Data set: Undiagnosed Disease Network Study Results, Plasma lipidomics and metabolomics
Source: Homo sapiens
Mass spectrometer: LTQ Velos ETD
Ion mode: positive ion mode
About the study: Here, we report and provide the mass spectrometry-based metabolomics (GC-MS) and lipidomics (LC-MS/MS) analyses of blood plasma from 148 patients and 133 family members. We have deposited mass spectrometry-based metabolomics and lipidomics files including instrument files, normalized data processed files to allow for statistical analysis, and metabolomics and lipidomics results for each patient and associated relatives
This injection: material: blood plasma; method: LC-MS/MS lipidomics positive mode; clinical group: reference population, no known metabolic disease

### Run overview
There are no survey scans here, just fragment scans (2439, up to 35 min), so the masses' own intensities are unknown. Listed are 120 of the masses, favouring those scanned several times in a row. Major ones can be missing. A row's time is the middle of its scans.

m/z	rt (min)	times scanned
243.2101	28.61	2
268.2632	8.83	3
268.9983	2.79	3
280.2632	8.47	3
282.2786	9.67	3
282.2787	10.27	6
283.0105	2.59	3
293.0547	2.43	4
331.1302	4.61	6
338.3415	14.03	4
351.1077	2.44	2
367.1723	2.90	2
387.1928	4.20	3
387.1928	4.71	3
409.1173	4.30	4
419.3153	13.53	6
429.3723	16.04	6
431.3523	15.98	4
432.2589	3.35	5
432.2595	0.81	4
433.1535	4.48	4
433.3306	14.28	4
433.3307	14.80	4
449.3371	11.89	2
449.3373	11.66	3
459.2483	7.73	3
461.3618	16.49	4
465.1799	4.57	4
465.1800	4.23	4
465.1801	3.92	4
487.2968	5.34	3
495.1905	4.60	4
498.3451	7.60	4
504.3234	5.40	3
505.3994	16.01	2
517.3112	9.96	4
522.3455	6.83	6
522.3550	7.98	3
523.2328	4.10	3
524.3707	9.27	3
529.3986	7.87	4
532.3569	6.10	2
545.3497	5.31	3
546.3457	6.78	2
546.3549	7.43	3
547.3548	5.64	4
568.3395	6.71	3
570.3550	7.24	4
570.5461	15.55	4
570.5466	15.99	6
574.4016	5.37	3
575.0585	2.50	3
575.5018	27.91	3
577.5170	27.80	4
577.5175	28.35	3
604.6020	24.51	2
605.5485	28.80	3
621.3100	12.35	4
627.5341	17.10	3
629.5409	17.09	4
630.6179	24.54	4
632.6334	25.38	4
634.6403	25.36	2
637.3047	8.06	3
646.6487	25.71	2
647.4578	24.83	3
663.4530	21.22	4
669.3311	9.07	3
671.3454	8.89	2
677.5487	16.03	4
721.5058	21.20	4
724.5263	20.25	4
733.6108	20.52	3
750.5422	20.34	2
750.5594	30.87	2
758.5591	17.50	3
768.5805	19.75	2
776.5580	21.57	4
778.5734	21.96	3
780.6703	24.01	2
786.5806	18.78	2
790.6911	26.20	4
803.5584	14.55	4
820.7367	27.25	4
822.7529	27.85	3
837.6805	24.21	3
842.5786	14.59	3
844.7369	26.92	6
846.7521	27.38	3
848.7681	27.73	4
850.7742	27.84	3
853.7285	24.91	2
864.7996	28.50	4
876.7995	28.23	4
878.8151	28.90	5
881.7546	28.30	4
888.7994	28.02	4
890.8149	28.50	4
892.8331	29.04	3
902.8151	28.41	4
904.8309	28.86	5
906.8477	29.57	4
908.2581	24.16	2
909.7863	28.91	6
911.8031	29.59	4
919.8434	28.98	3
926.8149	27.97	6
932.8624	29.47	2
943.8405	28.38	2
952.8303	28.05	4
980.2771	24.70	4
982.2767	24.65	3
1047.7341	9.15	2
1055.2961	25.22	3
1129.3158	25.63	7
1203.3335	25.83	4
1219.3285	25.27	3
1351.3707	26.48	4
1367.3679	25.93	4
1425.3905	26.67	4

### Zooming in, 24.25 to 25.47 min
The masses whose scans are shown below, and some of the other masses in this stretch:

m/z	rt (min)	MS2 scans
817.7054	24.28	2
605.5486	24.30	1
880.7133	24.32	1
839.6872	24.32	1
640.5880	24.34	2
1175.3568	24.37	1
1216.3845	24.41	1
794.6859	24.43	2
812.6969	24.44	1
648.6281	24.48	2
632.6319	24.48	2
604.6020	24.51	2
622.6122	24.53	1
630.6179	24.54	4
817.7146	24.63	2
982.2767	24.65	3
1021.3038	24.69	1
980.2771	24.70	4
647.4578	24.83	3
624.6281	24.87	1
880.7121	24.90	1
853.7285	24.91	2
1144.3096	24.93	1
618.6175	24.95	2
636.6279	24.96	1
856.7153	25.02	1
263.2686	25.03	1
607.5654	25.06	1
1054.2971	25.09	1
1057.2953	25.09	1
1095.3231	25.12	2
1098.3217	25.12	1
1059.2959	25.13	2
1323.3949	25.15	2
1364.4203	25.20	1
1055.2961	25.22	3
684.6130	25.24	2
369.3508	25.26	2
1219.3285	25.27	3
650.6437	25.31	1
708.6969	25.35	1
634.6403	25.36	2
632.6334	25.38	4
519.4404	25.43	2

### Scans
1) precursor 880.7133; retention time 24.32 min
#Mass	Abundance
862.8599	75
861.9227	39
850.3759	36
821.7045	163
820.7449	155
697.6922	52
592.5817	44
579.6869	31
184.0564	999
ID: Ion formula C52H99NO7P+; adduct and structure open. This scan alone may not settle the call.

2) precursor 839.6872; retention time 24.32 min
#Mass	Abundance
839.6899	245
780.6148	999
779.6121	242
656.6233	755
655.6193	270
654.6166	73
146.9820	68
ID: Best ion formula, uncertain: C47H95N2NaO6P+. What was isolated is the M+2 isotope of that ion.

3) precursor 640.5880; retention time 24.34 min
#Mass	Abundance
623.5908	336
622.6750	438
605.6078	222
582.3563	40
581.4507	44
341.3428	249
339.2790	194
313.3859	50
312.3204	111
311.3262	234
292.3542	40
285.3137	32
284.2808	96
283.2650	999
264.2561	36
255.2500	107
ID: Best ion formula, uncertain: C39H78NO5+.

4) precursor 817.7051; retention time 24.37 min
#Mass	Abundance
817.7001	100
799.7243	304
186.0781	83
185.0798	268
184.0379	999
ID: Best ion formula, uncertain: C47H96N2O6P+. What was isolated is the M+2 isotope of that ion.

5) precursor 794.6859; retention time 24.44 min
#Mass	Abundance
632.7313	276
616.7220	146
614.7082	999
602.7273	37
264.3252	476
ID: Ion formula C48H92NO7+; adduct and structure open. This scan alone may not settle the call. Some main peaks are unassigned, so the spectrum may be mixed.

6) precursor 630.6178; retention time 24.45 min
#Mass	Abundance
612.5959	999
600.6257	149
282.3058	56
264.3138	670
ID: Best ion formula, uncertain: C42H80NO2+. This scan alone may not settle the call. Some main peaks are unassigned, so the spectrum may be mixed.

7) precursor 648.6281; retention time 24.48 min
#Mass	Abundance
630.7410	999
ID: Ion formula C42H82NO3+; adduct and structure open. This scan alone may not settle the call. Some main peaks are unassigned, so the spectrum may be mixed.

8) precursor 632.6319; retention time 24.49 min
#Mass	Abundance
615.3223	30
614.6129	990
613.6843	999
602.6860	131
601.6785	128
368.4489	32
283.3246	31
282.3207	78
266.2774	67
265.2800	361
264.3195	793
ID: Ion formula C42H82NO2+; adduct and structure open. This scan alone may not settle the call. Some main peaks are unassigned, so the spectrum may be mixed.

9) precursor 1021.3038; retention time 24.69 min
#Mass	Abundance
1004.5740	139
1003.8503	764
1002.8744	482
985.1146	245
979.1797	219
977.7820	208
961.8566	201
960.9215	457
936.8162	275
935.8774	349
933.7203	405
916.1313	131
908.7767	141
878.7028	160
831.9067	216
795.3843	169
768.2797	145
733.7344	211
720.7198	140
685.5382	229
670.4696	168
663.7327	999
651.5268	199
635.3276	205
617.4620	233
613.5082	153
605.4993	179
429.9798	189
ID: Best ion formula, uncertain: C47H54N2NaO22+. This ion alone may not settle the call. Some main peaks are unassigned, so the spectrum may be mixed.

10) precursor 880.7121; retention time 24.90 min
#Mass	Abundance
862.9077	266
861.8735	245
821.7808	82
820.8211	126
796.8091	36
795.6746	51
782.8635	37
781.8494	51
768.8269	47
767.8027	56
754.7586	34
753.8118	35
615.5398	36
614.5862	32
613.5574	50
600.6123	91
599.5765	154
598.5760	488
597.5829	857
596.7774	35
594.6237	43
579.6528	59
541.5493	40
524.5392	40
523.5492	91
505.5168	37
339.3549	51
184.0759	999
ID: Tentatively the lipid PC O-44:4 (C52H98NO7P, [M+H]+). Estimated probability 0.59.
Fragment ions: 184.0759: C12H10NO+; 597.5829: C38H77O4+; 598.5760: C37H76NO4+; 613.5574: C41H73O3+

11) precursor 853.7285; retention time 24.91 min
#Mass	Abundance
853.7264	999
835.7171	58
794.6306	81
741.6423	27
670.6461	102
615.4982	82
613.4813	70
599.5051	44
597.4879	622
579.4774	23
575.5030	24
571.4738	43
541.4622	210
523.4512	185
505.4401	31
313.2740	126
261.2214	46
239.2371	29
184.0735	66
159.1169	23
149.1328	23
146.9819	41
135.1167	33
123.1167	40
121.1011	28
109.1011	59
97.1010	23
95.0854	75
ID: Best ion formula, uncertain: C55H97O6+. Estimated probability 0.69.
Fragment ions: 95.0854: C7H11+; 109.1011: C8H13+; 121.1011: C9H13+; 123.1167: C9H15+; 135.1167: C10H15+; 239.2371: C16H31O+; 261.2214: C18H29O+; 313.2740: C19H37O3+; 505.4401: C36H57O+; 523.4512: C36H59O2+; 541.4622: C36H61O3+; 571.4738: C37H63O4+; 597.4879: C39H65O4+; 599.5051: C39H67O4+; 613.4813: C39H65O5+; 615.4982: C39H67O5+; 835.7171: C55H95O5+ loss of H2O; 853.7264: precursor

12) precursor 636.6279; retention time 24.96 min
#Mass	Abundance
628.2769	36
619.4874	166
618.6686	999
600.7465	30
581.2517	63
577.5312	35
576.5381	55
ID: Ion formula C41H82NO3+; adduct and structure open. This scan alone may not settle the call. Some main peaks are unassigned, so the spectrum may be mixed.

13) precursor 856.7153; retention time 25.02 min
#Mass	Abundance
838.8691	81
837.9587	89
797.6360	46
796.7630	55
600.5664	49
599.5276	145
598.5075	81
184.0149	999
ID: Likely the lipid PC O-42:2 (C50H98NO7P, [M+H]+). This scan alone may not settle the call. Estimated probability 0.71.
Fragment ions: 184.0149: C7H7NO3P+

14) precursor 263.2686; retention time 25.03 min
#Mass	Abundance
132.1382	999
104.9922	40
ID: Best ion formula, uncertain: C14H35N2O2+. Estimated probability 0.74.
Fragment ions: 132.1382: C7H18NO+

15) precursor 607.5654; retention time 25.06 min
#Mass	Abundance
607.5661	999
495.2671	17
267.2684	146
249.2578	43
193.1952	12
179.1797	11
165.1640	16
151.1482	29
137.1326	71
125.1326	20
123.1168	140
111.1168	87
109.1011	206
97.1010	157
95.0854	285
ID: Ion formula C39H75O4+; adduct and structure open. Estimated probability 1.00.
Fragment ions: 95.0854: C7H11+; 97.1010: C7H13+; 109.1011: C8H13+; 111.1168: C8H15+; 123.1168: C9H15+; 125.1326: C9H17+; 137.1326: C10H17+; 151.1482: C11H19+; 165.1640: C12H21+; 193.1952: C14H25+; 249.2578: C18H33+; 267.2684: C18H35O+; 607.5661: precursor

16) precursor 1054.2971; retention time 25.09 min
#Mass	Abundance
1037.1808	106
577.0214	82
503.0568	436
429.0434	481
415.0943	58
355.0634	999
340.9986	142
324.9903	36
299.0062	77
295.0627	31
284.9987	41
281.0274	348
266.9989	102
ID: Reads as siloxane background ion. This scan alone may not settle the call. Estimated probability 0.93.

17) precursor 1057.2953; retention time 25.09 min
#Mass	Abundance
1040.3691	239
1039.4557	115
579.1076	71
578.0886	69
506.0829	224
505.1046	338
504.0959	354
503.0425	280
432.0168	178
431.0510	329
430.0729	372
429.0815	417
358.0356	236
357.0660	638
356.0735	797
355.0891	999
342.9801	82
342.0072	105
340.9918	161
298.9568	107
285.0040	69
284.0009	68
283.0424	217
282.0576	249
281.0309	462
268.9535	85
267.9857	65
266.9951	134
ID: Reads as siloxane background ion. This scan alone may not settle the call. Estimated probability 0.93.

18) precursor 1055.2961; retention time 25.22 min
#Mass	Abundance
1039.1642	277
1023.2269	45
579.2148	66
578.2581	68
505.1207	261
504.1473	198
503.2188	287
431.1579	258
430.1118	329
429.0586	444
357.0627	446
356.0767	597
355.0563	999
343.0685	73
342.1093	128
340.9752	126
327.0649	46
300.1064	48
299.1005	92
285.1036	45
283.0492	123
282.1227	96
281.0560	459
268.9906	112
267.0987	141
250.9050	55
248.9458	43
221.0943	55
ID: Reads as siloxane background ion. This scan alone may not settle the call. Estimated probability 0.93.

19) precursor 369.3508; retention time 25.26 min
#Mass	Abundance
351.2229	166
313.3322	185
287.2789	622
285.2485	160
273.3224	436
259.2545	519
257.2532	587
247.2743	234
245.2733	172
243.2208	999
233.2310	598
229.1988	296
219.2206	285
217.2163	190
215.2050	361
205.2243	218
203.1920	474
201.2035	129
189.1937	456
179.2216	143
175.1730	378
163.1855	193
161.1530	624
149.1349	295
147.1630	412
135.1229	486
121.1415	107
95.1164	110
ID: Best ion formula, uncertain: C27H45+. This scan alone may not settle the call. Some main peaks are unassigned, so the spectrum may be mixed.

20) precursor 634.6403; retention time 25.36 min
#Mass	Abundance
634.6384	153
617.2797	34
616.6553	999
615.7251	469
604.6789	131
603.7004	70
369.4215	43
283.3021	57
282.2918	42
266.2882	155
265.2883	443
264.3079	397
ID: Best ion formula, uncertain: C42H82NO2+. What was isolated is the M+2 isotope of that ion.

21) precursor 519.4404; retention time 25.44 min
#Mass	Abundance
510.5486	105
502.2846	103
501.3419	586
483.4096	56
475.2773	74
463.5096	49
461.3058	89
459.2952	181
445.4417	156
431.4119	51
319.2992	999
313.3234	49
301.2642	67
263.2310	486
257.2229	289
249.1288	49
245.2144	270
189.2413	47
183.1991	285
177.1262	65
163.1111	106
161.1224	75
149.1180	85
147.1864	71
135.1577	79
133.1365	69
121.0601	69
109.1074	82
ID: Best ion formula, uncertain: C33H59O4+.

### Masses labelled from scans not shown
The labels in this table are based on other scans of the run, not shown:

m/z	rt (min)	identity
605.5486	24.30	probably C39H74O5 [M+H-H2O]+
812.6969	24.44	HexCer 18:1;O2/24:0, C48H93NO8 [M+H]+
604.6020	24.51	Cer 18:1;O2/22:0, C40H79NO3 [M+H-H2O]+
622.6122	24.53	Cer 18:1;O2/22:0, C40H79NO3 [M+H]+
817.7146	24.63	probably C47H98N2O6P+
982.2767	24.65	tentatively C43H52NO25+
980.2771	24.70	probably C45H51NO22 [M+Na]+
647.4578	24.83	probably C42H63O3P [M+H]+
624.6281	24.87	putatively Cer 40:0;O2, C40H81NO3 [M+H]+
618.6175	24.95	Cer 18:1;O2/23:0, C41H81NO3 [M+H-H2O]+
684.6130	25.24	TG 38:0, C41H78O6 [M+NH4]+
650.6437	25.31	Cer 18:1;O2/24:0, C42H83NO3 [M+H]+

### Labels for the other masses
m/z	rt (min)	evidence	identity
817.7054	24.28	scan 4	perhaps an isotope peak of C47H96N2O6P+
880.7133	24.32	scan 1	probably C52H99NO7P+
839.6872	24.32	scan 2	perhaps an isotope peak of C47H95N2NaO6P+
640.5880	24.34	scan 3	tentatively C39H78NO5+
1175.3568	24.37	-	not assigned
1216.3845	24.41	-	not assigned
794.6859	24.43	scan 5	probably C48H92NO7+ (the spectrum may be mixed)
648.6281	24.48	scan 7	probably C42H82NO3+ (the spectrum may be mixed)
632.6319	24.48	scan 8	probably C42H82NO2+ (the spectrum may be mixed)
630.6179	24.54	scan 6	tentatively C42H80NO2+ (the spectrum may be mixed)
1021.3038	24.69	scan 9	tentatively C47H54N2NaO22+ (the spectrum may be mixed)
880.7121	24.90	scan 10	tentatively PC O-44:4, C52H98NO7P [M+H]+
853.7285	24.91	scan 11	tentatively C55H97O6+
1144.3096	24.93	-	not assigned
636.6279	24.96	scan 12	probably C41H82NO3+ (the spectrum may be mixed)
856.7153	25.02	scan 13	likely PC O-42:2, C50H98NO7P [M+H]+
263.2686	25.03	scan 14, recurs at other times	tentatively C14H35N2O2+ (perhaps background, or a peak's tail)
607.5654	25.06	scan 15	C39H75O4+
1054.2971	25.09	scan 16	probably a siloxane background ion
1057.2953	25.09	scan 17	probably a siloxane background ion
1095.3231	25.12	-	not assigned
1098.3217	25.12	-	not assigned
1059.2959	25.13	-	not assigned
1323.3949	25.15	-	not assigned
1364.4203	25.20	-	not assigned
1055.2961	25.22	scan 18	probably a siloxane background ion
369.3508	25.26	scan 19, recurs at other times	tentatively C27H45+ (the spectrum may be mixed) (perhaps background, or a peak's tail)
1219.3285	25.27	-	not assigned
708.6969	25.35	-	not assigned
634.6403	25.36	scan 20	perhaps an isotope peak of C42H82NO2+
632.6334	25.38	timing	probably [M+H-H2O]+ of the molecule that gives 650.6437 (Cer 18:1;O2/24:0)
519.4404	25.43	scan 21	tentatively C33H59O4+

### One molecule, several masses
- At 25.31 min, 2 masses probably come from one molecule, Cer 18:1;O2/24:0 (C42H83NO3): 650.6437 [M+H]+ and 632.6334 [M+H-H2O]+.